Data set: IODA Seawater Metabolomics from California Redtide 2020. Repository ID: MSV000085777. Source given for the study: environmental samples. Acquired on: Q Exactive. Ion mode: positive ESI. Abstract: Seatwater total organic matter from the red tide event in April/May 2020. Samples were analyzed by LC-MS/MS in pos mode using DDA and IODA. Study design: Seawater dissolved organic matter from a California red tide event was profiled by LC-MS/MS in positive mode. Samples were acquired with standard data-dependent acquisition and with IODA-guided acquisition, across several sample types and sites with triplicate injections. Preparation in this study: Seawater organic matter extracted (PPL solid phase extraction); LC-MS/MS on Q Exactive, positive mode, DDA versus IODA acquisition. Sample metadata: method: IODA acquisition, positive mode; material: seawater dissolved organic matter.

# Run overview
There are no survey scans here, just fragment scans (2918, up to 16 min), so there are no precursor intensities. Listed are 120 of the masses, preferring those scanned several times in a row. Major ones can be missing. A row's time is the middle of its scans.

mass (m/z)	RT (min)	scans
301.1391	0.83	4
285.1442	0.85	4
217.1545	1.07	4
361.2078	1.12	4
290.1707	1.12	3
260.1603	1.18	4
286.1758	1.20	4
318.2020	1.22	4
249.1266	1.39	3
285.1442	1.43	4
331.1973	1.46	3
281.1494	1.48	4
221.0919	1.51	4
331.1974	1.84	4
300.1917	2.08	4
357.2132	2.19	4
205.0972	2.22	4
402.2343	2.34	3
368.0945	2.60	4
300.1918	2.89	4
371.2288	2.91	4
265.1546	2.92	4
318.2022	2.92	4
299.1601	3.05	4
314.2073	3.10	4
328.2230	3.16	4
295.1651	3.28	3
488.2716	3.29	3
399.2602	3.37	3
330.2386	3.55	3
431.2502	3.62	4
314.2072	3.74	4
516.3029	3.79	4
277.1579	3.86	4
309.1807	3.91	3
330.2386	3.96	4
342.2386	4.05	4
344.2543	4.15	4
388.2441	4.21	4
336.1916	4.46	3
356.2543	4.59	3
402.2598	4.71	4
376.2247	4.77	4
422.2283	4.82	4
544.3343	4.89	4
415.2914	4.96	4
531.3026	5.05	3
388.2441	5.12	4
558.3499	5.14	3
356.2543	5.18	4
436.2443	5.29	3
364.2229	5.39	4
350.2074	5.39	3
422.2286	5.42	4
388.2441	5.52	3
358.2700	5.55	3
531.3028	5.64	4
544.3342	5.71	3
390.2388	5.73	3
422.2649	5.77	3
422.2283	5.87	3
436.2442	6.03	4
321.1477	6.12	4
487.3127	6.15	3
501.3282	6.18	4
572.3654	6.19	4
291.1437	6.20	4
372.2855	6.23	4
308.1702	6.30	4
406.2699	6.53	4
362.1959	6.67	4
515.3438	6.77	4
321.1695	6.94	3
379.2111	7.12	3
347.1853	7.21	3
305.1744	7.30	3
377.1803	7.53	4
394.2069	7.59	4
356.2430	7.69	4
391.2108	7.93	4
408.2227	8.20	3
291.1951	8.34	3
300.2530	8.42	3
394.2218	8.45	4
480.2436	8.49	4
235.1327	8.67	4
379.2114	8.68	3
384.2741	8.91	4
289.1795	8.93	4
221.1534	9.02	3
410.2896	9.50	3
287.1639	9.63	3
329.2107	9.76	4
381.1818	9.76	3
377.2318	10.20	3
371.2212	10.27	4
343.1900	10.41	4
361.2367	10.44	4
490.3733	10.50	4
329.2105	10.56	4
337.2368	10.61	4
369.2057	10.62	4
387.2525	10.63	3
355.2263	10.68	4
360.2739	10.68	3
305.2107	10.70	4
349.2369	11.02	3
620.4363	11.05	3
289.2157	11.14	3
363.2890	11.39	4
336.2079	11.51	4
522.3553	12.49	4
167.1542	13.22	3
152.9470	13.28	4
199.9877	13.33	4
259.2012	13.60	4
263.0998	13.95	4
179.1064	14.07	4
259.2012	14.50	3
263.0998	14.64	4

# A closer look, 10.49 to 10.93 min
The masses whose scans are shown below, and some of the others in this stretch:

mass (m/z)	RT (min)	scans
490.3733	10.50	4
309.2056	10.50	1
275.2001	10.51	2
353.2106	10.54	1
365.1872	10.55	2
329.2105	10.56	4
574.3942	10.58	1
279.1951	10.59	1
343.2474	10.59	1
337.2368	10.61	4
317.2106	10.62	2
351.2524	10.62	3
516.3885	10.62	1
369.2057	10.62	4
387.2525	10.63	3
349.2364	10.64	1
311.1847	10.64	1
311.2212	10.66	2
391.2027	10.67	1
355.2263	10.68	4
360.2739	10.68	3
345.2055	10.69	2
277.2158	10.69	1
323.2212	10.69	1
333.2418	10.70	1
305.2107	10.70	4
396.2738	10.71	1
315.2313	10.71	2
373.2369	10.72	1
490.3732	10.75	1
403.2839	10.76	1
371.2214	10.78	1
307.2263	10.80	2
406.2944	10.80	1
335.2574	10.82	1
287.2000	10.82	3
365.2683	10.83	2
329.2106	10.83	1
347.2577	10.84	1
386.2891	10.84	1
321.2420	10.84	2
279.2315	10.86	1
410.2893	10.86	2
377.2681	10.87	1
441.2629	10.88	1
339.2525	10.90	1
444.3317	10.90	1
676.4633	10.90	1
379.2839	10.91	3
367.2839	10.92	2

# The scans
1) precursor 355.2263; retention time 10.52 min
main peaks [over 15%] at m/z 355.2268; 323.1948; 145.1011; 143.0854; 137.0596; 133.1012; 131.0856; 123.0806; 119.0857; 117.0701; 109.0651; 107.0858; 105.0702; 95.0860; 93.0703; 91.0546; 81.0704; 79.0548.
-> The ion is C23H31O3+. Estimated probability 1.00.
Peak assignments: 355.2268 C23H31O3+ (precursor) | 145.1011 C11H13+ | 143.0854 C11H11+ | 137.0596 C8H9O2+ | 133.1012 C10H13+ | 131.0856 C10H11+ | 123.0806 C8H11O+ | 119.0857 C9H11+ | 117.0701 C9H9+ | 109.0651 C7H9O+ | 107.0858 C8H11+ | 105.0702 C8H9+ | 95.0860 C7H11+ | 93.0703 C7H9+ | 91.0546 C7H7+ | 81.0704 C6H9+ | 79.0548 C6H7+

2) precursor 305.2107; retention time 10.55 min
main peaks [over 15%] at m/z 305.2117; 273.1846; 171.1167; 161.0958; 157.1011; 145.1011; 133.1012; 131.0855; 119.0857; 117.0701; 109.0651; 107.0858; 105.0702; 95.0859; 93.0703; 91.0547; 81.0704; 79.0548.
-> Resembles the [M+H]+ spectrum of nandrolone (CC12CCC3C4=C(CCC3C1CCC2O)CC(=O)CC4, m/z 275.2006); the precursor differs by +CH2O. Formula C19H28O3, [M+H]+. The link is tentative.
Peak assignments: 305.2117 C19H29O3+ (precursor) | 171.1167 C13H15+ | 161.0958 C11H13O+ | 157.1011 C12H13+ | 145.1011 C11H13+ | 133.1012 C10H13+ | 131.0855 C10H11+ | 119.0857 C9H11+ | 117.0701 C9H9+ | 109.0651 C7H9O+ | 107.0858 C8H11+ | 105.0702 C8H9+ | 95.0859 C7H11+ | 93.0703 C7H9+ | 91.0547 C7H7+ | 81.0704 C6H9+ | 79.0548 C6H7+

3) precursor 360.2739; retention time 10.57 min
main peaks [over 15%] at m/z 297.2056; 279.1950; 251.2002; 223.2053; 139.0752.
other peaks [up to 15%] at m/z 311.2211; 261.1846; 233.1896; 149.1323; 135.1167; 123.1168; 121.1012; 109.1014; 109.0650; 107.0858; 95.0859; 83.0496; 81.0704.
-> The ion is C19H38NO5+. Estimated probability 1.00.
Peak assignments: 311.2211 C18H31O4+ | 297.2056 C17H29O4+ | 279.1950 C17H27O3+ | 261.1846 C17H25O2+ | 251.2002 C16H27O2+ | 233.1896 C16H25O+ | 223.2053 C15H27O+ | 149.1323 C11H17+ | 139.0752 C8H11O2+ | 109.1014 C8H13+ | 109.0650 C7H9O+ | 95.0859 C7H11+ | 83.0496 C5H7O+ | 81.0704 C6H9+

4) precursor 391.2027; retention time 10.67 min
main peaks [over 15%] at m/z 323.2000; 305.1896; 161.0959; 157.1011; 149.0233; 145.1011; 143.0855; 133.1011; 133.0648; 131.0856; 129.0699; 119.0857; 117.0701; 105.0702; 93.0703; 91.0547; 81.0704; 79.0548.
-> Candidate ion formulas, none certain: C22H32O4P+ 0.86; C23H32ClO3+ 0.10. Assuming C22H32O4P+: fragments: 305.1896 C22H25O+, 161.0959 C11H13O+, 157.1011 C12H13+, 145.1011 C11H13+, 143.0855 C11H11+, 133.1011 C10H13+, 133.0648 C9H9O+, 131.0856 C10H11+, 129.0699 C10H9+, 119.0857 C9H11+, 117.0701 C9H9+, 105.0702 C8H9+, 93.0703 C7H9+, 91.0547 C7H7+, 81.0704 C6H9+, 79.0548 C6H7+. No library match.

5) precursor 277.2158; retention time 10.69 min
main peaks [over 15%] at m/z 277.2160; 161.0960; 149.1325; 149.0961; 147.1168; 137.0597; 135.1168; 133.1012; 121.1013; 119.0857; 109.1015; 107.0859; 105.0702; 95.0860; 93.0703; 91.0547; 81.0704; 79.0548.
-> The ion is C18H29O2+. Estimated probability 1.00.
Peak assignments: 277.2160 C18H29O2+ (precursor) | 161.0960 C11H13O+ | 149.1325 C11H17+ | 149.0961 C10H13O+ | 147.1168 C11H15+ | 137.0597 C8H9O2+ | 135.1168 C10H15+ | 133.1012 C10H13+ | 121.1013 C9H13+ | 119.0857 C9H11+ | 109.1015 C8H13+ | 107.0859 C8H11+ | 105.0702 C8H9+ | 95.0860 C7H11+ | 93.0703 C7H9+ | 91.0547 C7H7+ | 81.0704 C6H9+ | 79.0548 C6H7+

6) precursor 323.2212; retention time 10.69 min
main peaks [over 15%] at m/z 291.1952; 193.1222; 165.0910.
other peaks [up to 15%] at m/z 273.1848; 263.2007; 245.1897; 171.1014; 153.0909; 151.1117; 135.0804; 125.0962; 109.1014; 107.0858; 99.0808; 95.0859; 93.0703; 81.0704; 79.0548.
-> Ion C19H31O4+, likely [M+H]+ of C19H30O4; structure open. Estimated probability 0.96.
Peak assignments: 291.1952 C18H27O3+ (CH4O lost) | 273.1848 C18H25O2+ | 263.2007 C17H27O2+ (C2H4O2 lost) | 245.1897 C17H25O+ (C2H6O3 lost) | 193.1222 C12H17O2+ | 171.1014 C9H15O3+ | 165.0910 C10H13O2+ | 153.0909 C9H13O2+ | 151.1117 C10H15O+ | 135.0804 C9H11O+ | 125.0962 C8H13O+ | 109.1014 C8H13+ | 107.0858 C8H11+ | 99.0808 C6H11O+ | 95.0859 C7H11+ | 93.0703 C7H9+ | 81.0704 C6H9+ | 79.0548 C6H7+

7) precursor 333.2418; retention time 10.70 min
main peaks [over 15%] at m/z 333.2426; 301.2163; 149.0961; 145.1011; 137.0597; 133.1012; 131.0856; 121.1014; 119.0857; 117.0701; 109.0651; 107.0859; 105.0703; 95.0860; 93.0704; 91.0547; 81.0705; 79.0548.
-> The ion is C21H33O3+. Estimated probability 1.00.
Peak assignments: 333.2426 C21H33O3+ (precursor) | 301.2163 C20H29O2+ (CH4O lost) | 149.0961 C10H13O+ | 145.1011 C11H13+ | 137.0597 C8H9O2+ | 133.1012 C10H13+ | 131.0856 C10H11+ | 121.1014 C9H13+ | 119.0857 C9H11+ | 117.0701 C9H9+ | 109.0651 C7H9O+ | 107.0859 C8H11+ | 105.0703 C8H9+ | 95.0860 C7H11+ | 93.0704 C7H9+ | 91.0547 C7H7+ | 81.0705 C6H9+ | 79.0548 C6H7+

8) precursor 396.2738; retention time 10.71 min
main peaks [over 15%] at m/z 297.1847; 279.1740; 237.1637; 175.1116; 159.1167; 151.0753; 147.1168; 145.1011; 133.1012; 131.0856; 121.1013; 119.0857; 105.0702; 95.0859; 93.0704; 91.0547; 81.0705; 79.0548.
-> Ion C22H38NO5+, likely [M+NH4]+ of C22H34O5; structure open. Estimated probability 0.98.
Peak assignments: 297.1847 C20H25O2+ | 279.1740 C20H23O+ | 175.1116 C12H15O+ | 159.1167 C12H15+ | 151.0753 C9H11O2+ | 147.1168 C11H15+ | 145.1011 C11H13+ | 133.1012 C10H13+ | 131.0856 C10H11+ | 121.1013 C9H13+ | 119.0857 C9H11+ | 105.0702 C8H9+ | 95.0859 C7H11+ | 93.0704 C7H9+ | 91.0547 C7H7+ | 81.0705 C6H9+ | 79.0548 C6H7+

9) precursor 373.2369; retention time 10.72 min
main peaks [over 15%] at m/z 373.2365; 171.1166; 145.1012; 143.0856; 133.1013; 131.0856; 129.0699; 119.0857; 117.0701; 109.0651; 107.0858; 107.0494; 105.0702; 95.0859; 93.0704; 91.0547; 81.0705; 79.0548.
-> The ion is C23H33O4+. Estimated probability 1.00.
Peak assignments: 373.2365 C23H33O4+ (precursor) | 171.1166 C13H15+ | 145.1012 C11H13+ | 143.0856 C11H11+ | 133.1013 C10H13+ | 131.0856 C10H11+ | 129.0699 C10H9+ | 119.0857 C9H11+ | 117.0701 C9H9+ | 109.0651 C7H9O+ | 107.0858 C8H11+ | 107.0494 C7H7O+ | 105.0702 C8H9+ | 95.0859 C7H11+ | 93.0704 C7H9+ | 91.0547 C7H7+ | 81.0705 C6H9+ | 79.0548 C6H7+

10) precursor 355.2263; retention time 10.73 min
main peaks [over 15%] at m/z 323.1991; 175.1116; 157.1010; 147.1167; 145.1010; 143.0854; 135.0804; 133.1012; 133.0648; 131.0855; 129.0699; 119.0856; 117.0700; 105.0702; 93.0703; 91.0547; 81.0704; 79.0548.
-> The ion is C23H31O3+. Estimated probability 1.00.
Peak assignments: 175.1116 C12H15O+ | 157.1010 C12H13+ | 147.1167 C11H15+ | 145.1010 C11H13+ | 143.0854 C11H11+ | 135.0804 C9H11O+ | 133.1012 C10H13+ | 133.0648 C9H9O+ | 131.0855 C10H11+ | 129.0699 C10H9+ | 119.0856 C9H11+ | 117.0700 C9H9+ | 105.0702 C8H9+ | 93.0703 C7H9+ | 91.0547 C7H7+ | 81.0704 C6H9+ | 79.0548 C6H7+

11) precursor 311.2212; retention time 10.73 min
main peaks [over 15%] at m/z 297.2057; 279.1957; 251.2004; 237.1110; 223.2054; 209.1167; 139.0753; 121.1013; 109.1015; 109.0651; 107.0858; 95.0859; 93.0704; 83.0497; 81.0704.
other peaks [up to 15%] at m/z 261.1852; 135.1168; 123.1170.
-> The ion is C18H31O4+. Estimated probability 0.99.
Peak assignments: 297.2057 C17H29O4+ (CH2 lost) | 279.1957 C17H27O3+ (CH4O lost) | 261.1852 C17H25O2+ | 251.2004 C16H27O2+ (C2H4O2 lost) | 223.2054 C15H27O+ (C3H4O3 lost) | 209.1167 C12H17O3+ | 139.0753 C8H11O2+ | 135.1168 C10H15+ | 123.1170 C9H15+ | 121.1013 C9H13+ | 109.1015 C8H13+ | 109.0651 C7H9O+ | 107.0858 C8H11+ | 95.0859 C7H11+ | 93.0704 C7H9+ | 83.0497 C5H7O+ | 81.0704 C6H9+

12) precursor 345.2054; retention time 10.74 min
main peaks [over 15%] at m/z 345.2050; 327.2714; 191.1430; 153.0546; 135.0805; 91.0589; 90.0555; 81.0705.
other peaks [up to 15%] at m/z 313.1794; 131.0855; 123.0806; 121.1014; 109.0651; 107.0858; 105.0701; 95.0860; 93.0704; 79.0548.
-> Tentative composition C21H29O4+. Estimated probability 0.80.
Peak assignments: 345.2050 C21H29O4+ (precursor) | 313.1794 C20H25O3+ (CH4O lost) | 191.1430 C13H19O+ | 153.0546 C8H9O3+ | 135.0805 C9H11O+ | 131.0855 C10H11+ | 123.0806 C8H11O+ | 121.1014 C9H13+ | 109.0651 C7H9O+ | 107.0858 C8H11+ | 105.0701 C8H9+ | 95.0860 C7H11+ | 93.0704 C7H9+ | 81.0705 C6H9+ | 79.0548 C6H7+

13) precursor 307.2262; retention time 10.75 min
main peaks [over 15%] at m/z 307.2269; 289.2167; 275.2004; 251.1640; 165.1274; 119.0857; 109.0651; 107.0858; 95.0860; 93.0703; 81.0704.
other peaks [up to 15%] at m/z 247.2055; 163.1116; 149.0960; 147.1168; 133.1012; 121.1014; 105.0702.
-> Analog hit: FA 18:3;O2 | [M+H-H2O]+ | delta +14.0157 | +CH2. Ion formula C19H31O3+. The formula is firmer than the structure.
Peak assignments: 307.2269 C19H31O3+ (precursor) | 289.2167 C19H29O2+ (H2O lost) | 275.2004 C18H27O2+ (CH4O lost) | 165.1274 C11H17O+ | 163.1116 C11H15O+ | 149.0960 C10H13O+ | 147.1168 C11H15+ | 133.1012 C10H13+ | 121.1014 C9H13+ | 119.0857 C9H11+ | 109.0651 C7H9O+ | 107.0858 C8H11+ | 105.0702 C8H9+ | 95.0860 C7H11+ | 93.0703 C7H9+ | 81.0704 C6H9+

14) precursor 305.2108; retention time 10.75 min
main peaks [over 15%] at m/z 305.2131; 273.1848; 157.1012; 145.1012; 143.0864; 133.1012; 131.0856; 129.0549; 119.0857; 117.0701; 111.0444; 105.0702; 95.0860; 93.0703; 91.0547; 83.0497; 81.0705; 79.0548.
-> The ion is C19H29O3+. Estimated probability 1.00.
Candidates for C19H28O3 [M+H]+, with the chance of each: CCC=CC=C1C(=O)C=CC1CCCCCCCC(=O)OC 0.12 | not listed 0.88
Peak assignments: 305.2131 C19H29O3+ (precursor) | 273.1848 C18H25O2+ (CH4O lost) | 157.1012 C12H13+ | 145.1012 C11H13+ | 143.0864 C11H11+ | 133.1012 C10H13+ | 131.0856 C10H11+ | 129.0549 C6H9O3+ | 119.0857 C9H11+ | 117.0701 C9H9+ | 111.0444 C6H7O2+ | 105.0702 C8H9+ | 95.0860 C7H11+ | 93.0703 C7H9+ | 91.0547 C7H7+ | 83.0497 C5H7O+ | 81.0705 C6H9+ | 79.0548 C6H7+

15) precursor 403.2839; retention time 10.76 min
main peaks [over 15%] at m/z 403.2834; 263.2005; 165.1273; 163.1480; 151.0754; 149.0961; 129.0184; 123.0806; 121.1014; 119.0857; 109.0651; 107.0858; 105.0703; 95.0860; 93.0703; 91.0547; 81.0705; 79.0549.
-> The ion is C25H39O4+. Estimated probability 1.00.
Peak assignments: 403.2834 C25H39O4+ (precursor) | 263.2005 C17H27O2+ | 165.1273 C11H17O+ | 163.1480 C12H19+ | 151.0754 C9H11O2+ | 149.0961 C10H13O+ | 129.0184 C5H5O4+ | 123.0806 C8H11O+ | 121.1014 C9H13+ | 119.0857 C9H11+ | 109.0651 C7H9O+ | 107.0858 C8H11+ | 105.0703 C8H9+ | 95.0860 C7H11+ | 93.0703 C7H9+ | 91.0547 C7H7+ | 81.0705 C6H9+ | 79.0549 C6H7+

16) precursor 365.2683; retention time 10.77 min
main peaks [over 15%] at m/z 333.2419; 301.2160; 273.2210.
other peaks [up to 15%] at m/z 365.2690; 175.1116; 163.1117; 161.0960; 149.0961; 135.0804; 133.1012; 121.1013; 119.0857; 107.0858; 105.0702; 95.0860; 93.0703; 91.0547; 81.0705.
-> Ion C22H37O4+, likely [M+H]+ of C22H36O4; structure open. Estimated probability 0.83.
Peak assignments: 365.2690 C22H37O4+ (precursor) | 333.2419 C21H33O3+ (CH4O lost) | 301.2160 C20H29O2+ | 273.2210 C19H29O+ (C3H8O3 lost) | 175.1116 C12H15O+ | 163.1117 C11H15O+ | 161.0960 C11H13O+ | 149.0961 C10H13O+ | 135.0804 C9H11O+ | 133.1012 C10H13+ | 121.1013 C9H13+ | 119.0857 C9H11+ | 107.0858 C8H11+ | 105.0702 C8H9+ | 95.0860 C7H11+ | 93.0703 C7H9+ | 91.0547 C7H7+ | 81.0705 C6H9+

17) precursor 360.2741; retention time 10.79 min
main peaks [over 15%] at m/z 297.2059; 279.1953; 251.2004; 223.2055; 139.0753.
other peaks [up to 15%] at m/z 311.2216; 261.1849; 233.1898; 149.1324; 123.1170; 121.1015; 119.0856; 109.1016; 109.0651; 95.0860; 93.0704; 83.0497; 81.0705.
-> Ion C19H38NO5+, likely [M+NH4]+ of C19H34O5; structure open. Estimated probability 0.94.
Peak assignments: 311.2216 C18H31O4+ | 297.2059 C17H29O4+ | 279.1953 C17H27O3+ | 261.1849 C17H25O2+ | 251.2004 C16H27O2+ | 233.1898 C16H25O+ | 223.2055 C15H27O+ | 149.1324 C11H17+ | 139.0753 C8H11O2+ | 123.1170 C9H15+ | 121.1015 C9H13+ | 119.0856 C9H11+ | 109.1016 C8H13+ | 109.0651 C7H9O+ | 95.0860 C7H11+ | 93.0704 C7H9+ | 83.0497 C5H7O+ | 81.0705 C6H9+

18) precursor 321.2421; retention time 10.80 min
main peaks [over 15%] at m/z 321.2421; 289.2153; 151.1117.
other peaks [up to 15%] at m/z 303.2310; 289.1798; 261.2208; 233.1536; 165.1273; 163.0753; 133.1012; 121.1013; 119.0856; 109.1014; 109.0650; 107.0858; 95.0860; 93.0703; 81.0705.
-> The ion is C20H33O3+. Estimated probability 1.00.
Candidates for C20H32O3 [M+H]+, with the chance of each: 11-(3,4-dimethyl-5-propylfuran-2-yl)undec-10-enoic acid, CCCc1oc(C=CCCCCCCCCC(=O)O)c(C)c1C 0.14 | not listed 0.86
Peak assignments: 321.2421 C20H33O3+ (precursor) | 261.2208 C18H29O+ (C2H4O2 lost) | 233.1536 C15H21O2+ (C5H12O lost) | 165.1273 C11H17O+ | 163.0753 C10H11O2+ | 151.1117 C10H15O+ | 133.1012 C10H13+ | 121.1013 C9H13+ | 119.0856 C9H11+ | 109.1014 C8H13+ | 109.0650 C7H9O+ | 107.0858 C8H11+ | 95.0860 C7H11+ | 93.0703 C7H9+ | 81.0705 C6H9+

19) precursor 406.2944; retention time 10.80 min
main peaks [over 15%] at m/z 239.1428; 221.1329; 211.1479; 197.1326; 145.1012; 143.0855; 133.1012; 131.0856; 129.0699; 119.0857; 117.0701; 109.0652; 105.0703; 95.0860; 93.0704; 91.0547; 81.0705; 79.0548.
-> Ion C24H40NO4+, likely [M+NH4]+ of C24H36O4; structure open. Estimated probability 0.85.
Peak assignments: 221.1329 C17H17+ | 211.1479 C16H19+ | 197.1326 C15H17+ | 145.1012 C11H13+ | 143.0855 C11H11+ | 133.1012 C10H13+ | 131.0856 C10H11+ | 129.0699 C10H9+ | 119.0857 C9H11+ | 117.0701 C9H9+ | 109.0652 C7H9O+ | 105.0703 C8H9+ | 95.0860 C7H11+ | 93.0704 C7H9+ | 91.0547 C7H7+ | 81.0705 C6H9+ | 79.0548 C6H7+

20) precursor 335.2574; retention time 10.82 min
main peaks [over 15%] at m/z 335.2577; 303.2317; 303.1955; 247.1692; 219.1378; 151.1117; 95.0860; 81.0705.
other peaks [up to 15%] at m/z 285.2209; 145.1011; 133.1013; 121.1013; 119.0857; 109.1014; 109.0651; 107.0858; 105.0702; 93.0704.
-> The ion is C21H35O3+. Estimated probability 1.00.
Peak assignments: 335.2577 C21H35O3+ (precursor) | 303.2317 C20H31O2+ (CH4O lost) | 285.2209 C20H29O+ | 247.1692 C16H23O2+ (C5H12O lost) | 219.1378 C14H19O2+ | 151.1117 C10H15O+ | 145.1011 C11H13+ | 133.1013 C10H13+ | 121.1013 C9H13+ | 119.0857 C9H11+ | 109.1014 C8H13+ | 109.0651 C7H9O+ | 107.0858 C8H11+ | 105.0702 C8H9+ | 95.0860 C7H11+ | 93.0704 C7H9+ | 81.0705 C6H9+

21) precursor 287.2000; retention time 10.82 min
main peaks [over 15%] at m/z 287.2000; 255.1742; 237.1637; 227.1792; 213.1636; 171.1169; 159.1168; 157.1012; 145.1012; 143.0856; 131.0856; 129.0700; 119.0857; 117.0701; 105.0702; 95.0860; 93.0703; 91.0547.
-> The ion is C19H27O2+. Estimated probability 1.00.
Peak assignments: 287.2000 C19H27O2+ (precursor) | 255.1742 C18H23O+ (CH4O lost) | 237.1637 C18H21+ | 227.1792 C17H23+ (C2H4O2 lost) | 213.1636 C16H21+ (C3H6O2 lost) | 171.1169 C13H15+ | 159.1168 C12H15+ | 157.1012 C12H13+ | 145.1012 C11H13+ | 143.0856 C11H11+ | 131.0856 C10H11+ | 129.0700 C10H9+ | 119.0857 C9H11+ | 117.0701 C9H9+ | 105.0702 C8H9+ | 95.0860 C7H11+ | 93.0703 C7H9+ | 91.0547 C7H7+

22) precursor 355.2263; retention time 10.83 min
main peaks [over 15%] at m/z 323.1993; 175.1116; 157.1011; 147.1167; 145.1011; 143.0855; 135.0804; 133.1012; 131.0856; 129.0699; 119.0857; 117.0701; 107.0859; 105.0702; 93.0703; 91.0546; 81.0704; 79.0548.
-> Level 3: related to the [M+H]+ ion of Gestodene, C#CC1(O)C=CC2C3CCC4=CC(=O)CCC4C3CCC21CC, with +C2H4O (+44.0262 Da). Formula C23H30O3, [M+H]+. Treat the relationship as a lead only.
Peak assignments: 175.1116 C12H15O+ | 157.1011 C12H13+ | 147.1167 C11H15+ | 145.1011 C11H13+ | 143.0855 C11H11+ | 135.0804 C9H11O+ | 133.1012 C10H13+ | 131.0856 C10H11+ | 129.0699 C10H9+ | 119.0857 C9H11+ | 117.0701 C9H9+ | 107.0859 C8H11+ | 105.0702 C8H9+ | 93.0703 C7H9+ | 91.0546 C7H7+ | 81.0704 C6H9+ | 79.0548 C6H7+

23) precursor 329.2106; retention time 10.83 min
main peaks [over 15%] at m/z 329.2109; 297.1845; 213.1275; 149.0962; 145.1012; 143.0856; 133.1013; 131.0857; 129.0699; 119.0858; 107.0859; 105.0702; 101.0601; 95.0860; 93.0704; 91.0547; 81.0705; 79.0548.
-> The ion is C21H29O3+. Estimated probability 1.00.
Peak assignments: 329.2109 C21H29O3+ (precursor) | 297.1845 C20H25O2+ (CH4O lost) | 213.1275 C15H17O+ | 149.0962 C10H13O+ | 145.1012 C11H13+ | 143.0856 C11H11+ | 133.1013 C10H13+ | 131.0857 C10H11+ | 129.0699 C10H9+ | 119.0858 C9H11+ | 107.0859 C8H11+ | 105.0702 C8H9+ | 101.0601 C5H9O2+ | 95.0860 C7H11+ | 93.0704 C7H9+ | 91.0547 C7H7+ | 81.0705 C6H9+ | 79.0548 C6H7+

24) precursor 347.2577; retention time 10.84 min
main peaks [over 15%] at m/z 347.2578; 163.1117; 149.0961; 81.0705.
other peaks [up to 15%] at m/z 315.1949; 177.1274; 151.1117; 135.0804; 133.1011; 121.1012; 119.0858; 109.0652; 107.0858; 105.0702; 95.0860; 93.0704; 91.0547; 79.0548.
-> Comes out with scan 16, and together they fit one molecule, C22H36O4, as [M+H]+ there and [M+H-H2O]+ here. That would make the ion C22H35O3+.
Peak assignments: 347.2578 C22H35O3+ (precursor) | 177.1274 C12H17O+ | 163.1117 C11H15O+ | 151.1117 C10H15O+ | 149.0961 C10H13O+ | 135.0804 C9H11O+ | 133.1011 C10H13+ | 121.1012 C9H13+ | 119.0858 C9H11+ | 109.0652 C7H9O+ | 107.0858 C8H11+ | 105.0702 C8H9+ | 95.0860 C7H11+ | 93.0704 C7H9+ | 91.0547 C7H7+ | 81.0705 C6H9+ | 79.0548 C6H7+

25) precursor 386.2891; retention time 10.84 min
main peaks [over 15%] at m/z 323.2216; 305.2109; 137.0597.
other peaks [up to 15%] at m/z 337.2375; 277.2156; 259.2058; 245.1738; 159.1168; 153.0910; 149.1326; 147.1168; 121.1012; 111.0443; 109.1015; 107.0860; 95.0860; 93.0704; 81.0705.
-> Tentative composition C21H40NO5+. Estimated probability 0.64.
Candidates for C21H36O5 [M+NH4]+, with the chance of each: CCOC1(CCCCCCCCCCCCC(=O)O)OC(=O)C(C)=C1C 0.15 | COC(=O)CCCCCCCCCCCCC1(OC)OC(=O)C(C)=C1C (in silico) 0.09 | CCOC(=O)CCCCCCCCCCCCC1(O)OC(=O)C(C)=C1C 0.05 | not listed 0.71
Peak assignments: 337.2375 C20H33O4+ | 323.2216 C19H31O4+ | 305.2109 C19H29O3+ | 277.2156 C18H29O2+ | 259.2058 C18H27O+ | 159.1168 C12H15+ | 153.0910 C9H13O2+ | 149.1326 C11H17+ | 147.1168 C11H15+ | 137.0597 C8H9O2+ | 121.1012 C9H13+ | 111.0443 C6H7O2+ | 109.1015 C8H13+ | 107.0860 C8H11+ | 95.0860 C7H11+ | 93.0704 C7H9+ | 81.0705 C6H9+

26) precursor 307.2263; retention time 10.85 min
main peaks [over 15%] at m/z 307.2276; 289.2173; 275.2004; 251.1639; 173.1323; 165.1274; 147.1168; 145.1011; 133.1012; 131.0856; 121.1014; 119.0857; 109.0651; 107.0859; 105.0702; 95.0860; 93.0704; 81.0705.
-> The ion is C19H31O3+. Estimated probability 1.00.
Peak assignments: 307.2276 C19H31O3+ (precursor) | 289.2173 C19H29O2+ (H2O lost) | 275.2004 C18H27O2+ (CH4O lost) | 251.1639 C15H23O3+ (C4H8 lost) | 173.1323 C13H17+ | 165.1274 C11H17O+ | 147.1168 C11H15+ | 145.1011 C11H13+ | 133.1012 C10H13+ | 131.0856 C10H11+ | 121.1014 C9H13+ | 119.0857 C9H11+ | 109.0651 C7H9O+ | 107.0859 C8H11+ | 105.0702 C8H9+ | 95.0860 C7H11+ | 93.0704 C7H9+ | 81.0705 C6H9+

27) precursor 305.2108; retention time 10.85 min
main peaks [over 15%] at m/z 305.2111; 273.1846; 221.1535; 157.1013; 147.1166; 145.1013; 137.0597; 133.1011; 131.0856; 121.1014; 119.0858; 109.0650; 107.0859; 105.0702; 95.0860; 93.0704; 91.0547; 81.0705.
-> The ion is C19H29O3+. Estimated probability 1.00.
Peak assignments: 305.2111 C19H29O3+ (precursor) | 273.1846 C18H25O2+ (CH4O lost) | 221.1535 C14H21O2+ (C5H8O lost) | 157.1013 C12H13+ | 147.1166 C11H15+ | 145.1013 C11H13+ | 137.0597 C8H9O2+ | 133.1011 C10H13+ | 131.0856 C10H11+ | 121.1014 C9H13+ | 119.0858 C9H11+ | 109.0650 C7H9O+ | 107.0859 C8H11+ | 105.0702 C8H9+ | 95.0860 C7H11+ | 93.0704 C7H9+ | 91.0547 C7H7+ | 81.0705 C6H9+

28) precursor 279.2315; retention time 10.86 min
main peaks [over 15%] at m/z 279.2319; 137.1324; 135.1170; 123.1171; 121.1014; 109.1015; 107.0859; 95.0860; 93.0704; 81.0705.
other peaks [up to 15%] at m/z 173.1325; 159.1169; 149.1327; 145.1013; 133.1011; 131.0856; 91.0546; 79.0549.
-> The ion is C18H31O2+. Estimated probability 1.00. Likely class: Fatty Acyls.
Peak assignments: 279.2319 C18H31O2+ (precursor) | 149.1327 C11H17+ | 145.1013 C11H13+ | 137.1324 C10H17+ | 135.1170 C10H15+ | 133.1011 C10H13+ | 131.0856 C10H11+ | 123.1171 C9H15+ | 121.1014 C9H13+ | 109.1015 C8H13+ | 107.0859 C8H11+ | 95.0860 C7H11+ | 93.0704 C7H9+ | 91.0546 C7H7+ | 81.0705 C6H9+ | 79.0549 C6H7+

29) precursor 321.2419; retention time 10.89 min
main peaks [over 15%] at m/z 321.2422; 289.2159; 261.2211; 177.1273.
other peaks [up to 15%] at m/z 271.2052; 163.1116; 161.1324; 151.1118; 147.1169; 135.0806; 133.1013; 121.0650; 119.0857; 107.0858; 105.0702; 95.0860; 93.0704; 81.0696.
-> The ion is C20H33O3+. Estimated probability 1.00.
Peak assignments: 321.2422 C20H33O3+ (precursor) | 289.2159 C19H29O2+ (CH4O lost) | 271.2052 C19H27O+ | 261.2211 C18H29O+ (C2H4O2 lost) | 177.1273 C12H17O+ | 163.1116 C11H15O+ | 161.1324 C12H17+ | 151.1118 C10H15O+ | 147.1169 C11H15+ | 135.0806 C9H11O+ | 133.1013 C10H13+ | 121.0650 C8H9O+ | 119.0857 C9H11+ | 107.0858 C8H11+ | 105.0702 C8H9+ | 95.0860 C7H11+ | 93.0704 C7H9+ | 81.0696 C6H9+

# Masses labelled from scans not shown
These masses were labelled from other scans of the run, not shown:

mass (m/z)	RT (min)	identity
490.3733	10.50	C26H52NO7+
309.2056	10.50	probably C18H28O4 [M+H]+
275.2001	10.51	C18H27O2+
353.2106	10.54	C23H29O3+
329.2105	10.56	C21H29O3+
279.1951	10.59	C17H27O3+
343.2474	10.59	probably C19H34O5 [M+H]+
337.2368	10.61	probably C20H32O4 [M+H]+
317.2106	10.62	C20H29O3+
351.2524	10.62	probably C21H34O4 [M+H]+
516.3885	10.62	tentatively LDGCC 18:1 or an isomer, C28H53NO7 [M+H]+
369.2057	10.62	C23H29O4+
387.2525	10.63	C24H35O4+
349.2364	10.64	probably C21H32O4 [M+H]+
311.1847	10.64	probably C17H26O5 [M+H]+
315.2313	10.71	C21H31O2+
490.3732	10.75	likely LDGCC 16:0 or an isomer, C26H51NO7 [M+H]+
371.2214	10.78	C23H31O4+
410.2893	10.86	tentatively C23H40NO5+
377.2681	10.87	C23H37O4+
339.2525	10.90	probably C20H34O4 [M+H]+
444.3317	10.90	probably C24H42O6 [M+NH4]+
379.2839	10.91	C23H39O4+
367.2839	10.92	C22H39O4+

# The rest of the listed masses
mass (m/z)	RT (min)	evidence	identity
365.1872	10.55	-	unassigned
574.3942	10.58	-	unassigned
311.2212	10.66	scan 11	C18H31O4+
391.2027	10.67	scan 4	unassigned
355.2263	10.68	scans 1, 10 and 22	probably C23H30O3 [M+H]+
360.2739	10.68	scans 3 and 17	probably C19H34O5 [M+NH4]+
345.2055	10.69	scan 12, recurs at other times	tentatively C21H29O4+ (perhaps background, or a peak's tail)
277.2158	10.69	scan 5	C18H29O2+
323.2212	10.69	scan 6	probably C19H30O4 [M+H]+
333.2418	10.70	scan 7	C21H33O3+
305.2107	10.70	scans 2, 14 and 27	probably C19H28O3 [M+H]+
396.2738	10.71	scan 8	probably C22H34O5 [M+NH4]+
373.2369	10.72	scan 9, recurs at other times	C23H33O4+ (perhaps background, or a peak's tail)
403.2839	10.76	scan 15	C25H39O4+
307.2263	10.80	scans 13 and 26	C19H31O3+
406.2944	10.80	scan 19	probably C24H36O4 [M+NH4]+
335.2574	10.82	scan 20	C21H35O3+
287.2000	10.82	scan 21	C19H27O2+
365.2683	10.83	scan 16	probably C22H36O4 [M+H]+
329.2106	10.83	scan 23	C21H29O3+
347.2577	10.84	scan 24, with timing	probably [M+H-H2O]+ of the molecule that gives 365.2683 (C22H36O4)
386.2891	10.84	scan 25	tentatively C21H40NO5+
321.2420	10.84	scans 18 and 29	C20H33O3+
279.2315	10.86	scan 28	C18H31O2+
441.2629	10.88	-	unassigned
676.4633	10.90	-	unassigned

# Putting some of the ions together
- At 10.83 min, 2 masses probably come from one molecule, C22H36O4: 365.2683 [M+H]+ and 347.2577 [M+H-H2O]+.